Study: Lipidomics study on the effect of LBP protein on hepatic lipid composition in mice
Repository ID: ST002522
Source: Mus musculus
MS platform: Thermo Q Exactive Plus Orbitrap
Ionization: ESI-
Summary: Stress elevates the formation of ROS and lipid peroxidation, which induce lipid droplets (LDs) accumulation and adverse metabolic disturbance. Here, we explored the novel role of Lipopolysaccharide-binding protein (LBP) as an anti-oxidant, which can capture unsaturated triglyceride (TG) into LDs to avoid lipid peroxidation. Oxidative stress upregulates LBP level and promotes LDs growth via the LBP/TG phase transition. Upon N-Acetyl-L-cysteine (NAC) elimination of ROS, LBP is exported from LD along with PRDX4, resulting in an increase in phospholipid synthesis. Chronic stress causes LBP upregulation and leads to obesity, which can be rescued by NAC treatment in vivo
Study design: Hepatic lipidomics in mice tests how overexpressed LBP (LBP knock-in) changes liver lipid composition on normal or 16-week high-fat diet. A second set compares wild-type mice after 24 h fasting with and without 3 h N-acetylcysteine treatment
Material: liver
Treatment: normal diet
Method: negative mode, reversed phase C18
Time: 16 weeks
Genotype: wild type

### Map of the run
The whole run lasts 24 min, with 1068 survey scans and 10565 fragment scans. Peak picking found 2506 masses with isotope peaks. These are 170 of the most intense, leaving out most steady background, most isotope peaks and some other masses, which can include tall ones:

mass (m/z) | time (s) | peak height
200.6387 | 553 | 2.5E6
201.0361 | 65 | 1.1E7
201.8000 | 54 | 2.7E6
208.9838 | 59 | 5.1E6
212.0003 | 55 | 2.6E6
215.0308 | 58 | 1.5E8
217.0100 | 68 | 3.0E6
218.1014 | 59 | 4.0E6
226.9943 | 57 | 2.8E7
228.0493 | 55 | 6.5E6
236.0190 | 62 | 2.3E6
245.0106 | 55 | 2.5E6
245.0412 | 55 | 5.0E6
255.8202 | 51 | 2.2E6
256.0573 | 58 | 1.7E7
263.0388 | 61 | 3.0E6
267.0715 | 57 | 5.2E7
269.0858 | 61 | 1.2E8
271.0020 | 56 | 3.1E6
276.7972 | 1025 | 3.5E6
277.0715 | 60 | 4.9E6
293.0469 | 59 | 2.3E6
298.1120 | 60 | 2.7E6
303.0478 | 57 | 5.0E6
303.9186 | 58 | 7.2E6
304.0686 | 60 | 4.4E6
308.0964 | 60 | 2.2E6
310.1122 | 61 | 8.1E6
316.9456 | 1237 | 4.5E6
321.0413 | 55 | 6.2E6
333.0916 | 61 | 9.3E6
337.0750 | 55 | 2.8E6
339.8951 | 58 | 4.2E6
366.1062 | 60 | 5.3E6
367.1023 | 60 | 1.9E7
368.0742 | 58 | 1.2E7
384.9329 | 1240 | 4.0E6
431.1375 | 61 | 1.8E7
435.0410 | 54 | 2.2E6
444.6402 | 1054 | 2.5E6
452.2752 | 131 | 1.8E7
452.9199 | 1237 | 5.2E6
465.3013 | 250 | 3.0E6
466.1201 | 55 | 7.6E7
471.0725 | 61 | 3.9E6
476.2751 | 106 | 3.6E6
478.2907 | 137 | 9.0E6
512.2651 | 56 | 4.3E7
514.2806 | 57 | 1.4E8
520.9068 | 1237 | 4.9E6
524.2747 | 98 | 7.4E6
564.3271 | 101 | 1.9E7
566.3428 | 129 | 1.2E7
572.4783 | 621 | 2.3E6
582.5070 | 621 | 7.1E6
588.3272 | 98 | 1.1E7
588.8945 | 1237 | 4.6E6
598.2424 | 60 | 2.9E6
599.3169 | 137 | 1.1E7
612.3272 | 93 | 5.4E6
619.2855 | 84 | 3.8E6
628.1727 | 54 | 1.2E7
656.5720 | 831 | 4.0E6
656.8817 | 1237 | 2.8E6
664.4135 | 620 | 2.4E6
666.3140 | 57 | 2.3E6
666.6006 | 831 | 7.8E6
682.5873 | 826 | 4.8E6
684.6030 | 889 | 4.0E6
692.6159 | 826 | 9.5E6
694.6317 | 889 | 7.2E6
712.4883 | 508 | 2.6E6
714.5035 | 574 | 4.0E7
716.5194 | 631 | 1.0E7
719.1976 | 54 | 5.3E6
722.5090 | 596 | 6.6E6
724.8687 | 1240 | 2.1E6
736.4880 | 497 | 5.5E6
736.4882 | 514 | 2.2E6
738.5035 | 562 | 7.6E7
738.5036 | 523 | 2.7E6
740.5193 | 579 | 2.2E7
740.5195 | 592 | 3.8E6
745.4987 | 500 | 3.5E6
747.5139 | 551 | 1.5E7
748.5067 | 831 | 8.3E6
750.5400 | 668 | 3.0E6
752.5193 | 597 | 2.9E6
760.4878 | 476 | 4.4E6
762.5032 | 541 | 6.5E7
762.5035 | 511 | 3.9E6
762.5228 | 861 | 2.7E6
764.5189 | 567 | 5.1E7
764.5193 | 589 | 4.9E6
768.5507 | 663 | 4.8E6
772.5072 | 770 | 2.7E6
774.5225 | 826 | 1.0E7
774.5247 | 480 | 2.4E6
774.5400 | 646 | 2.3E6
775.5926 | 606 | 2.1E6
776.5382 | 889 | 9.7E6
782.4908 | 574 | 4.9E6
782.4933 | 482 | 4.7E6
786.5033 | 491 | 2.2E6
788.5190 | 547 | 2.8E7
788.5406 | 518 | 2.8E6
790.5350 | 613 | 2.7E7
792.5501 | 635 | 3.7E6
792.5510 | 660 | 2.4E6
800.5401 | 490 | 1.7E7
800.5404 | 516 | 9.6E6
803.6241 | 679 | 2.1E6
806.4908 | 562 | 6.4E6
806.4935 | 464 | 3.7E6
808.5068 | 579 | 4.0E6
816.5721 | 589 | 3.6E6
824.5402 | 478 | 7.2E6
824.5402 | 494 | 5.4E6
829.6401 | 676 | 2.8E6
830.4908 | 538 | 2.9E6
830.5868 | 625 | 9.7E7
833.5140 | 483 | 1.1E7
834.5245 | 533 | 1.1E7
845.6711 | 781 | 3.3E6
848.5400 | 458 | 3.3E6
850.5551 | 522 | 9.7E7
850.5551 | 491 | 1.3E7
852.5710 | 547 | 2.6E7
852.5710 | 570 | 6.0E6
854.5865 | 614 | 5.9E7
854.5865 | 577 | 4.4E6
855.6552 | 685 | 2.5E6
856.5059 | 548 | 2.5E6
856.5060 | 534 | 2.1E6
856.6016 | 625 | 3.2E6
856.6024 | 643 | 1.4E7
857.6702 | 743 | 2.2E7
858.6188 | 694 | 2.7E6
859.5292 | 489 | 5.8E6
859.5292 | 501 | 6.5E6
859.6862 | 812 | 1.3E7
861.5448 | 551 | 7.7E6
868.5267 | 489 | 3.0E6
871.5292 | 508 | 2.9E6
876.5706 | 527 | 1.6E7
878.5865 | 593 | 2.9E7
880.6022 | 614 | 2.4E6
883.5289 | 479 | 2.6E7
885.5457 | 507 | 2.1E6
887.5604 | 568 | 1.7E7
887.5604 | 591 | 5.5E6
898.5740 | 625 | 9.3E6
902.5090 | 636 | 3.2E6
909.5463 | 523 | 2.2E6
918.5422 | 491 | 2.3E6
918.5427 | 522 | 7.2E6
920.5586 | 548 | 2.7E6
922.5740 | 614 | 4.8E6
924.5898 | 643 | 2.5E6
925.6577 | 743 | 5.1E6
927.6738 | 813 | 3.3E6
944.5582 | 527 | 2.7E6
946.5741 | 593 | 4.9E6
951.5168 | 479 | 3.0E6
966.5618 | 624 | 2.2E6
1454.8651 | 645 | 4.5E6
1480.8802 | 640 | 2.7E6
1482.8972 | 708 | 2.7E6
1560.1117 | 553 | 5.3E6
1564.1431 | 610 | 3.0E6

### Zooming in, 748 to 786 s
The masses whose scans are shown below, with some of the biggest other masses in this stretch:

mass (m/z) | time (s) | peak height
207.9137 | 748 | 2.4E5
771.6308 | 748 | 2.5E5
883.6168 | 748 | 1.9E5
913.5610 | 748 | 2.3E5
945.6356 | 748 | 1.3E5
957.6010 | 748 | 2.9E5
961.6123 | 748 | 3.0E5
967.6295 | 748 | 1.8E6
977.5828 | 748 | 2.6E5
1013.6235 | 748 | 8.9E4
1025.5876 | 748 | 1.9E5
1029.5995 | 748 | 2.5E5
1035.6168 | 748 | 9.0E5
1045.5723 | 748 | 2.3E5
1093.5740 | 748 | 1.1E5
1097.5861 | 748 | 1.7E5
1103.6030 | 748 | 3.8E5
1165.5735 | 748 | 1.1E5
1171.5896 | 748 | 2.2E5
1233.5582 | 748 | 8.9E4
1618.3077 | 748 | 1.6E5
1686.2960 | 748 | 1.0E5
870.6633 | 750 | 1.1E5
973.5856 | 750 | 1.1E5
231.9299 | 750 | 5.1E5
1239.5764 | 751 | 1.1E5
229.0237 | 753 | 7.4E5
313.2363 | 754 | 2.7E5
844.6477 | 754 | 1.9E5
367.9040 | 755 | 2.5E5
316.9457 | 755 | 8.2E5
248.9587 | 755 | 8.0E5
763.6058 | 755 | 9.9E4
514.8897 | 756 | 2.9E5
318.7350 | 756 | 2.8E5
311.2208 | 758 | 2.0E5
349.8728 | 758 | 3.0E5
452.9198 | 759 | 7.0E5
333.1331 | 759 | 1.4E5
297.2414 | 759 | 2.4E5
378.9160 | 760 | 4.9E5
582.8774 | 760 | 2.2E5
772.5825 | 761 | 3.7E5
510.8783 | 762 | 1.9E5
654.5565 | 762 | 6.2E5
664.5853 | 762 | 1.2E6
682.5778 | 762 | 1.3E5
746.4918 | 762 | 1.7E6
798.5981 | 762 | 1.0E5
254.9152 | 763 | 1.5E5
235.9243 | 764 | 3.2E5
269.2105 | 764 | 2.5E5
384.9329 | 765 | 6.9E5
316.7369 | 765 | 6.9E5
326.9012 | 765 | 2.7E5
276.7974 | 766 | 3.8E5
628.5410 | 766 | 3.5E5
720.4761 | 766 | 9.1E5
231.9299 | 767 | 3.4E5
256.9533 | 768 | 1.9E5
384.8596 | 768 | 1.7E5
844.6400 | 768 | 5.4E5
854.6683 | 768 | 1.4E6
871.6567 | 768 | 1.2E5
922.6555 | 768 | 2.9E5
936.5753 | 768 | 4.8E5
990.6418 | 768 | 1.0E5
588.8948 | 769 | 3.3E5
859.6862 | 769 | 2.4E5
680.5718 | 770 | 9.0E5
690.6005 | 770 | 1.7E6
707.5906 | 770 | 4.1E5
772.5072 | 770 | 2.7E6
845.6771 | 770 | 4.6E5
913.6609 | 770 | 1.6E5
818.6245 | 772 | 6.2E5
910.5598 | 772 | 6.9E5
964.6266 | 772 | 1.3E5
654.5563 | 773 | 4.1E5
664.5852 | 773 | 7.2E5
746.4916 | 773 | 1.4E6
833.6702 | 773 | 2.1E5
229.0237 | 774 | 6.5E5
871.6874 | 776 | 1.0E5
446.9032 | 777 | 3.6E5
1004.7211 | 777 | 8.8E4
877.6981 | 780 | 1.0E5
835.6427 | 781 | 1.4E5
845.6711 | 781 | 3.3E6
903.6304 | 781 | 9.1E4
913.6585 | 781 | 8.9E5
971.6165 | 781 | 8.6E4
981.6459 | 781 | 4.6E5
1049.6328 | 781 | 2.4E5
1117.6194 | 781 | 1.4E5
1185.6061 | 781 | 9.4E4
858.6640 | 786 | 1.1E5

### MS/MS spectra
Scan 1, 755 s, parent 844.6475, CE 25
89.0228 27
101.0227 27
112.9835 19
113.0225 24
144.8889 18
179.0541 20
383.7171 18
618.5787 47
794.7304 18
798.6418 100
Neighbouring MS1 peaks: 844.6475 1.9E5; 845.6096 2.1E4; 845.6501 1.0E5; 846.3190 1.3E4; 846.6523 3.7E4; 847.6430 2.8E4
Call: Best ion formula, uncertain: C47H90NO11-. A better scan would help confirm this.
Peak assignments:
- 798.6418 C46H88NO9- (CH2O2 lost)
- 618.5787 C40H76NO3-
- 179.0541 C6H11O6-
- 101.0227 C4H5O3-
- 89.0228 C3H5O3-

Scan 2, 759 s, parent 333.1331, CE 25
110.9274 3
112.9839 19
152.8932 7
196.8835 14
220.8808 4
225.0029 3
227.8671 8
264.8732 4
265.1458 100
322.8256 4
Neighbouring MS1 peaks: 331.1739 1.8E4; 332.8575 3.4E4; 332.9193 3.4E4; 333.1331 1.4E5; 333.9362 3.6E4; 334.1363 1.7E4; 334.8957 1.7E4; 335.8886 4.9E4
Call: [M-H+HCOONa]- of C12H26O4S; a weak lead is Dodecyl sulfate, CCCCCCCCCCCCOS(=O)(=O)O or something close to it. Another ion of the same compound would help confirm this.
Peak assignments:
- 265.1458 C12H25O4S- (CHNaO2 lost)
- 112.9839 C2H2NaO4-

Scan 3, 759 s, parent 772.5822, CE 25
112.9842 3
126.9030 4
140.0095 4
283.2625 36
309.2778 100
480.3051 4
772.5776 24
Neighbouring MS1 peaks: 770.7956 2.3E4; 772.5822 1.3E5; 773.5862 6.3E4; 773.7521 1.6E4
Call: The fragments point to phosphatidylethanolamine: PE 18:0_20:1, C43H84NO8P, [M-H]-. Double-bond positions are not determined.
Peak assignments:
- 772.5776 C43H83NO8P- (precursor)
- 309.2778 C20H37O2-
- 283.2625 C18H35O2-

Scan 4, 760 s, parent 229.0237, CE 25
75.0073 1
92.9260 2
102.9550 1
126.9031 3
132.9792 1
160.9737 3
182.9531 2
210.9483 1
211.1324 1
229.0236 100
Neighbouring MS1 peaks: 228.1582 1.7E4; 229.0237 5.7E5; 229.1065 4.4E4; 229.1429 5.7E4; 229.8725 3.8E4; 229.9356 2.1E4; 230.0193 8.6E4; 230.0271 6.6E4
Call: Reads as inorganic or metal-containing ion.

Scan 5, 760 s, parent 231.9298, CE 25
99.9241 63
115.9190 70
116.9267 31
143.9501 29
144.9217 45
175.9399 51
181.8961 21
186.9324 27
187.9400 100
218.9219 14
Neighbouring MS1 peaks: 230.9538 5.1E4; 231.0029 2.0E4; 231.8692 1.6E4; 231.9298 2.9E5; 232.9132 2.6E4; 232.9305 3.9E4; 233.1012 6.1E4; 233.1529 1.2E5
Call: Reads as inorganic or metal-containing ion.

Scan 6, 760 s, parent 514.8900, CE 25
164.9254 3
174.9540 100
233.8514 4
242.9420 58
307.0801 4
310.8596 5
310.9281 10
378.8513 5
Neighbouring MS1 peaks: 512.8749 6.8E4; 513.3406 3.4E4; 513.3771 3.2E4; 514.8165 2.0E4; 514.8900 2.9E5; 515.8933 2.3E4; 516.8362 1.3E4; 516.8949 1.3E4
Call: Reads as inorganic or metal-containing ion.

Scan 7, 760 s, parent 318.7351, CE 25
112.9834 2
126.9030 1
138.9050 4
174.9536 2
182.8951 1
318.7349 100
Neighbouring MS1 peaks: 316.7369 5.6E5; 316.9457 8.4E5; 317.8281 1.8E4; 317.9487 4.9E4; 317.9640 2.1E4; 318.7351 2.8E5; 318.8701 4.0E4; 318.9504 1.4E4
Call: Reads as inorganic or metal-containing ion.

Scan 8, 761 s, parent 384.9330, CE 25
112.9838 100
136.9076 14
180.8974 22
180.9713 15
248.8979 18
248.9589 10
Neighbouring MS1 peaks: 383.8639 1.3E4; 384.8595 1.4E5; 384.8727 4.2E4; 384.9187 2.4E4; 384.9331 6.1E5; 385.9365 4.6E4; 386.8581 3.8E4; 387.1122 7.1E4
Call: Reads as inorganic or metal-containing ion.

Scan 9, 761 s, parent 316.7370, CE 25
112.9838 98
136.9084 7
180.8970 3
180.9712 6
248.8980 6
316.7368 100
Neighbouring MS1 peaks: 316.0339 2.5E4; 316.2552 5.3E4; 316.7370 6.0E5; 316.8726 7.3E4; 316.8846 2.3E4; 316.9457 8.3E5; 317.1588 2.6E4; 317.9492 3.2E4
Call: Reads as inorganic or metal-containing ion. The spectrum may be mixed.

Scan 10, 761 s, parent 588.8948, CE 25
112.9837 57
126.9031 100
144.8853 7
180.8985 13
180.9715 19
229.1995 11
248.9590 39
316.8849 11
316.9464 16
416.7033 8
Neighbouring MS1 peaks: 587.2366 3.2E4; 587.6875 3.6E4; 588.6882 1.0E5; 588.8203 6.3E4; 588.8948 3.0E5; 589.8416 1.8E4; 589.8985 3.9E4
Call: Reads as inorganic or metal-containing ion.

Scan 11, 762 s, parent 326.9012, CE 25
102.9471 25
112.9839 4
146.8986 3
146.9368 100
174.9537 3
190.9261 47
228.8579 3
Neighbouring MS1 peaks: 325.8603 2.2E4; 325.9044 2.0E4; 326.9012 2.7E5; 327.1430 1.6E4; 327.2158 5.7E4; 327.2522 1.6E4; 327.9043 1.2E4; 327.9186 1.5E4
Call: Reads as inorganic or metal-containing ion.

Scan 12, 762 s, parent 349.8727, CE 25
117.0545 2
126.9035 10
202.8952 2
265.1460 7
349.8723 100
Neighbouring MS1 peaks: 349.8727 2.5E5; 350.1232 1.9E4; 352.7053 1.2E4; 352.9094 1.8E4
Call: Reads as inorganic or metal-containing ion. A better scan would help confirm this.

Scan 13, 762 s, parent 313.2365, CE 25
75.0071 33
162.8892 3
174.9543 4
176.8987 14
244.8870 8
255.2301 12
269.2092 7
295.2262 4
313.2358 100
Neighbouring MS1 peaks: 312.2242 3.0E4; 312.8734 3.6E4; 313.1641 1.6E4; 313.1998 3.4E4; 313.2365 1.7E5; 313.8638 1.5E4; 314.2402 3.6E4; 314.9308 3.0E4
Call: Best ion formula, uncertain: C18H33O4-.

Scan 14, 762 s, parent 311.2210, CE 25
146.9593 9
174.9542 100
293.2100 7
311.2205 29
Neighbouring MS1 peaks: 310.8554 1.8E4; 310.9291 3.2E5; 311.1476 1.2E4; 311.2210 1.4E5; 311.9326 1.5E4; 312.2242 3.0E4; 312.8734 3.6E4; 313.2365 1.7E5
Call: Best ion formula, uncertain: C18H31O4-. Much of the strong signal is not assigned to this ion. The spectrum may be mixed.

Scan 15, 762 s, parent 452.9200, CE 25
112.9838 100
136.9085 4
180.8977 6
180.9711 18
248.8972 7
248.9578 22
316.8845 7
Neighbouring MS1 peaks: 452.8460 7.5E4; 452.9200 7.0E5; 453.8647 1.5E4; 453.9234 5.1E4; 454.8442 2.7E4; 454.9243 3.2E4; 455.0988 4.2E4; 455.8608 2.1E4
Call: Reads as inorganic or metal-containing ion.

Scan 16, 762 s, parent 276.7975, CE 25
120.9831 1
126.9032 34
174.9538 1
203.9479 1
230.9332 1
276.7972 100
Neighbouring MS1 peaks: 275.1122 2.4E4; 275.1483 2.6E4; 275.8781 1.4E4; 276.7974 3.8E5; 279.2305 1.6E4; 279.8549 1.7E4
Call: Reads as inorganic or metal-containing ion. A better scan would help confirm this.

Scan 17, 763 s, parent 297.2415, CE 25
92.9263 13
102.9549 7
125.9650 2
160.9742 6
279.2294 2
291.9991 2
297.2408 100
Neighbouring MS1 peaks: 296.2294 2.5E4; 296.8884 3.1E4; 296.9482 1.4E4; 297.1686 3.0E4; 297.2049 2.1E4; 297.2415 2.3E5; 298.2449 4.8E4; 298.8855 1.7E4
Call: Reads as inorganic or metal-containing ion.

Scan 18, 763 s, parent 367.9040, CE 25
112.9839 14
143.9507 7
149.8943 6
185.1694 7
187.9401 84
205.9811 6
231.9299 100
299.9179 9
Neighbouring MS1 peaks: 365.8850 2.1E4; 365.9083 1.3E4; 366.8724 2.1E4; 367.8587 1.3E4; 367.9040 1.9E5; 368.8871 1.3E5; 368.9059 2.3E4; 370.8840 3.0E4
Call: Reads as inorganic or metal-containing ion.

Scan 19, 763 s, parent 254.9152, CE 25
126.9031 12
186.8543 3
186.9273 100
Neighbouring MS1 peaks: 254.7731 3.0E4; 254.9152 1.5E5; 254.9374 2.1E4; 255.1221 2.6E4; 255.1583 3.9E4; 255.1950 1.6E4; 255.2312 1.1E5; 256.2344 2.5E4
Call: Reads as inorganic or metal-containing ion. The spectrum may be mixed.

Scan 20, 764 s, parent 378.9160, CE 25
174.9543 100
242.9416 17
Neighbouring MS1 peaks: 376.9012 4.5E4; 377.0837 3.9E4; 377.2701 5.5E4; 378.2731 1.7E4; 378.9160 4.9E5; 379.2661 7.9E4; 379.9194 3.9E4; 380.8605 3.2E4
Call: Reads as inorganic or metal-containing ion.

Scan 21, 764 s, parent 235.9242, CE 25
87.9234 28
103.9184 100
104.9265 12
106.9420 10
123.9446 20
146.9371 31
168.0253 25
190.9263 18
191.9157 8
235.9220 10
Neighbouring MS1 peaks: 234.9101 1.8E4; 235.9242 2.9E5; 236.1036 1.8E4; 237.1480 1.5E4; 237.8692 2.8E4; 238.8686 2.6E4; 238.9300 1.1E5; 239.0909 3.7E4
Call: Reads as inorganic or metal-containing ion.

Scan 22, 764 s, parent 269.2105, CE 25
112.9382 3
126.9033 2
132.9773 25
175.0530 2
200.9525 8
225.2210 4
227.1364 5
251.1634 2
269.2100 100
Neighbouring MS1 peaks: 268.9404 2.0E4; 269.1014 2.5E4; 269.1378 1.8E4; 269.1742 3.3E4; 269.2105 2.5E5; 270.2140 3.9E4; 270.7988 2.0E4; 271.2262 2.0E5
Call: The ion is C16H29O3-. A better scan would help confirm this.

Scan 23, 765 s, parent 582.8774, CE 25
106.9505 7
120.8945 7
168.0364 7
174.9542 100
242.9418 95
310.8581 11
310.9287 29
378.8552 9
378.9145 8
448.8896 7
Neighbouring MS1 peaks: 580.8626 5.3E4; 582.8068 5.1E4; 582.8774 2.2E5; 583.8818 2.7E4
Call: Reads as inorganic or metal-containing ion.

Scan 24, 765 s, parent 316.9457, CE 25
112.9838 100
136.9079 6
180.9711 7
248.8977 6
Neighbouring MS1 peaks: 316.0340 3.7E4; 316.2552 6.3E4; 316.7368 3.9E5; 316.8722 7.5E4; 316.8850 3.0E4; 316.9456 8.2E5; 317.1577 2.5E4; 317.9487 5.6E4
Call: Reads as inorganic or metal-containing ion.

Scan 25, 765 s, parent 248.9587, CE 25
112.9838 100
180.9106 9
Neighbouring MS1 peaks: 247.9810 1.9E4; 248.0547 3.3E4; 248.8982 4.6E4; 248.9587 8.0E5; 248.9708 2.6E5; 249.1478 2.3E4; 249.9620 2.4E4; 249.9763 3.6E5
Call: Reads as inorganic or metal-containing ion. A better scan would help confirm this.

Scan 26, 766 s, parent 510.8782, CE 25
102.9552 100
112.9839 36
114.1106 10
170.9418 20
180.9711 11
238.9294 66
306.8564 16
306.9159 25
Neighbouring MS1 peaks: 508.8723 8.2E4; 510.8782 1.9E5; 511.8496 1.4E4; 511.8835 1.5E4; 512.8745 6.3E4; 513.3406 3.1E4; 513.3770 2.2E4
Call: Reads as inorganic or metal-containing ion.

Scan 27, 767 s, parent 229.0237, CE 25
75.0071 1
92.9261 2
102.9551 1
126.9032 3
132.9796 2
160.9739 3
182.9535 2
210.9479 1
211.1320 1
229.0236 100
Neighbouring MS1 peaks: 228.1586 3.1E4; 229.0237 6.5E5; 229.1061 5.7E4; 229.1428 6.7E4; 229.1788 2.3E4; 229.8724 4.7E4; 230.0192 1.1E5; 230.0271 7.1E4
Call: Reads as inorganic or metal-containing ion.

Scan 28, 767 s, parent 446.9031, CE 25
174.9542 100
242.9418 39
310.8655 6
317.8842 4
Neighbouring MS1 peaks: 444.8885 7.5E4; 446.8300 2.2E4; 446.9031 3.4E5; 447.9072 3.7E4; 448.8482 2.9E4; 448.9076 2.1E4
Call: Reads as inorganic or metal-containing ion.

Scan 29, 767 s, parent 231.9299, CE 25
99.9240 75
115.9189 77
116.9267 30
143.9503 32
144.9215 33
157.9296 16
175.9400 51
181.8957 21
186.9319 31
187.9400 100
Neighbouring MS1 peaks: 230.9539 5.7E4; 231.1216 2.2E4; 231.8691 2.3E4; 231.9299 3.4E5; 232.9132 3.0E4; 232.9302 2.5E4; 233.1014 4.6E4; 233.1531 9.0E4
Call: Reads as inorganic or metal-containing ion.

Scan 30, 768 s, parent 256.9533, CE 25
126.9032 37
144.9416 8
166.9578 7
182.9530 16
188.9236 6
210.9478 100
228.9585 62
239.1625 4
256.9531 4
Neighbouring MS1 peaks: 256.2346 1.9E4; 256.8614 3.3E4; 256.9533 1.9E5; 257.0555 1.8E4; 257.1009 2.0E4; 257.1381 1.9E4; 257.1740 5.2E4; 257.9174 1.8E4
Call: Reads as inorganic or metal-containing ion.

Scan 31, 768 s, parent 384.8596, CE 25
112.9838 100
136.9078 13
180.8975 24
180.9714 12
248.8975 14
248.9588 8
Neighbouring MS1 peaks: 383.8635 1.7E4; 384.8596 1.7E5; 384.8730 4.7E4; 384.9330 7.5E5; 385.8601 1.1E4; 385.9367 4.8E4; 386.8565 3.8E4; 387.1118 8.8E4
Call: Reads as inorganic or metal-containing ion. The spectrum may be mixed.

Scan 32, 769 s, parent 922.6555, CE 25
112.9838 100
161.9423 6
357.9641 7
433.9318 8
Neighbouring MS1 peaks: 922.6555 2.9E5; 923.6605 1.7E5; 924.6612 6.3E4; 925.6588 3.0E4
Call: Best ion formula, uncertain: C50H93NNaO12-. Another ion of the same compound would help confirm this. Much of the strong signal is not assigned to this ion.

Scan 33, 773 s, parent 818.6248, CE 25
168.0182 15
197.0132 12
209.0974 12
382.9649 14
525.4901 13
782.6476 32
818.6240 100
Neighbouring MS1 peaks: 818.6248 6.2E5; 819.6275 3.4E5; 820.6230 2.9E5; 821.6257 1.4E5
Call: Best ion formula, uncertain: C46H89ClNO8-. Another ion of the same compound would help confirm this.

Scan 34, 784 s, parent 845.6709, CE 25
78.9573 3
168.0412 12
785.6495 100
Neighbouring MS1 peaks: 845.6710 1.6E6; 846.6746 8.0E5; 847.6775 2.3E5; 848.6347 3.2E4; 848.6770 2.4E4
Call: C47H94N2O8P-; most likely C46H93N2O6P as [M+HCOO]-. No structure assigned. Likely class: Sphingolipids.
Peak assignments:
- 785.6495 C45H90N2O6P- (C2H4O2 lost)
- 168.0412 C4H11NO4P-

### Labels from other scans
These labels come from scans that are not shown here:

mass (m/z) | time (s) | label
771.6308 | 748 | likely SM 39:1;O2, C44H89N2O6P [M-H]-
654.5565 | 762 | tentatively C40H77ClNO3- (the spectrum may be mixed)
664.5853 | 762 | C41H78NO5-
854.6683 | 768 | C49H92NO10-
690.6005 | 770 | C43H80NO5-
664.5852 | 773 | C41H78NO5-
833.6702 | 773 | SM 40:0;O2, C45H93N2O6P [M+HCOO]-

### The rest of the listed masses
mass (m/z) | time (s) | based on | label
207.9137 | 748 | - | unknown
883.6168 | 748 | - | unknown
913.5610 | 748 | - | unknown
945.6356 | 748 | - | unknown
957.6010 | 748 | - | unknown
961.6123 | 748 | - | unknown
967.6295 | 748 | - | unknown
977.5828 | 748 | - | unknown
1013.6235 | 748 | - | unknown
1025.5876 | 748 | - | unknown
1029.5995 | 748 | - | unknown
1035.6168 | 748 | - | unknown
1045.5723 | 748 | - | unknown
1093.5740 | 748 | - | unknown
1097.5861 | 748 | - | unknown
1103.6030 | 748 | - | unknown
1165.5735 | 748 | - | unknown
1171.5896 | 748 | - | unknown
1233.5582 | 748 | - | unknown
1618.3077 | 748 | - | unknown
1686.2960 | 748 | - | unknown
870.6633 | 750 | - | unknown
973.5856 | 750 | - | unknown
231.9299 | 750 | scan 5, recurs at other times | probably an inorganic or metal-containing ion (perhaps background, or a peak's tail)
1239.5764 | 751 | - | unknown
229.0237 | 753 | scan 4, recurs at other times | probably an inorganic or metal-containing ion (perhaps background, or a peak's tail)
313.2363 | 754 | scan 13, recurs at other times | tentatively C18H33O4- (perhaps background, or a peak's tail)
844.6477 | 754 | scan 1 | tentatively C47H90NO11-
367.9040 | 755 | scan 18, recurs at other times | probably an inorganic or metal-containing ion (perhaps background, or a peak's tail)
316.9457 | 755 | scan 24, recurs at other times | probably an inorganic or metal-containing ion (perhaps background, or a peak's tail)
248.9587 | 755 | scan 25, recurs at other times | probably an inorganic or metal-containing ion (perhaps background, or a peak's tail)
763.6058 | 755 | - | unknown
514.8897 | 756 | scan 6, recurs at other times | probably an inorganic or metal-containing ion (perhaps background, or a peak's tail)
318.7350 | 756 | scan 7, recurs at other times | probably an inorganic or metal-containing ion (perhaps background, or a peak's tail)
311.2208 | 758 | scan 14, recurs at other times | tentatively C18H31O4- (the spectrum may be mixed) (perhaps background, or a peak's tail)
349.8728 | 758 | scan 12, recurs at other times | probably an inorganic or metal-containing ion (perhaps background, or a peak's tail)
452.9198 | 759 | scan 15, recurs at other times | probably an inorganic or metal-containing ion (perhaps background, or a peak's tail)
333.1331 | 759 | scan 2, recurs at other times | tentatively Dodecyl sulfate or an isomer, C12H26O4S [M-H+HCOONa]-, usually a lab contaminant (perhaps background, or a peak's tail)
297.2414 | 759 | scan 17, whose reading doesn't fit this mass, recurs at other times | unknown (perhaps background, or a peak's tail)
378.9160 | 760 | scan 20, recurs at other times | probably an inorganic or metal-containing ion (perhaps background, or a peak's tail)
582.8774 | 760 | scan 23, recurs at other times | probably an inorganic or metal-containing ion (perhaps background, or a peak's tail)
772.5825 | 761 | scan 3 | PE 18:0_20:1, C43H84NO8P [M-H]-
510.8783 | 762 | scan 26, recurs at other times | probably an inorganic or metal-containing ion (perhaps background, or a peak's tail)
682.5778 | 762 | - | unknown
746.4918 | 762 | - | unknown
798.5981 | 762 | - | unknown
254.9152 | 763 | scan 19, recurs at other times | probably an inorganic or metal-containing ion (perhaps background, or a peak's tail)
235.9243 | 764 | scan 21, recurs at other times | probably an inorganic or metal-containing ion (perhaps background, or a peak's tail)
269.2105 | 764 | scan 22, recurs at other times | probably C16H29O3- (perhaps background, or a peak's tail)
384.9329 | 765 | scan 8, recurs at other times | probably an inorganic or metal-containing ion (perhaps background, or a peak's tail)
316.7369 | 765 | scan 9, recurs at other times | probably an inorganic or metal-containing ion (perhaps background, or a peak's tail)
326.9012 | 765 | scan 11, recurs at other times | probably an inorganic or metal-containing ion (perhaps background, or a peak's tail)
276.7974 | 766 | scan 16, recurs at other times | probably an inorganic or metal-containing ion (perhaps background, or a peak's tail)
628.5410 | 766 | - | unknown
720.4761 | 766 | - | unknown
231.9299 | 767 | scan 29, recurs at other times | probably an inorganic or metal-containing ion (perhaps background, or a peak's tail)
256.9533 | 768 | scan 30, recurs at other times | probably an inorganic or metal-containing ion (perhaps background, or a peak's tail)
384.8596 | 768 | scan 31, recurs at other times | probably an inorganic or metal-containing ion (perhaps background, or a peak's tail)
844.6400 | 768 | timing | probably [M+Cl]- of the molecule that gives 854.6683 (C48H91NO8)
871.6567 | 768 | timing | probably [M+NO3]- of the molecule that gives 854.6683 (C48H91NO8)
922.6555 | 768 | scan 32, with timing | probably [M+HCOO+HCOONa]- of the molecule that gives 854.6683 (C48H91NO8)
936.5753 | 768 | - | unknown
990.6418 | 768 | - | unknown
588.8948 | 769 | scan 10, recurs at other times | probably an inorganic or metal-containing ion (perhaps background, or a peak's tail)
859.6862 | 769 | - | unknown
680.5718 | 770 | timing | probably [M+Cl]- of the molecule that gives 690.6005 (C42H79NO3)
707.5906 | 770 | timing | probably [M+NO3]- of the molecule that gives 690.6005 (C42H79NO3)
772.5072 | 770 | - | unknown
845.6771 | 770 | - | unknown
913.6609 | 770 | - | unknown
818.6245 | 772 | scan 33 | tentatively C46H89ClNO8-
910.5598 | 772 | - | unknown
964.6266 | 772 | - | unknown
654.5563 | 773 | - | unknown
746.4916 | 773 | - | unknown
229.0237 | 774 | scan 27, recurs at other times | probably an inorganic or metal-containing ion (perhaps background, or a peak's tail)
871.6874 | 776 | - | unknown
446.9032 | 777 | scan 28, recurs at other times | probably an inorganic or metal-containing ion (perhaps background, or a peak's tail)
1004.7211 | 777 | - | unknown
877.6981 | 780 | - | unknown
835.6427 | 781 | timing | probably [M+Cl]- of the molecule that gives 845.6711 (C46H93N2O6P)
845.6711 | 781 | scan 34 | probably C46H93N2O6P [M+HCOO]-
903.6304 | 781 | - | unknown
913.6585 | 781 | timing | probably [M+HCOO+HCOONa]- of the molecule that gives 845.6711 (C46H93N2O6P)
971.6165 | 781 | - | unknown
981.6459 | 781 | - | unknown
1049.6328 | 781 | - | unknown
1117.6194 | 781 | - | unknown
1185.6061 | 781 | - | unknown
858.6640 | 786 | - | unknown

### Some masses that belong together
- At 768 s, 4 masses probably come from one molecule, C48H91NO8: 854.6683 [M+HCOO]-, 844.6400 [M+Cl]-, 871.6567 [M+NO3]- and 922.6555 [M+HCOO+HCOONa]-.
- At 770 s, 3 masses probably come from one molecule, C42H79NO3: 690.6005 [M+HCOO]-, 680.5718 [M+Cl]- and 707.5906 [M+NO3]-.
- At 781 s, 3 masses probably come from one molecule, C46H93N2O6P: 845.6711 [M+HCOO]-, 835.6427 [M+Cl]- and 913.6585 [M+HCOO+HCOONa]-.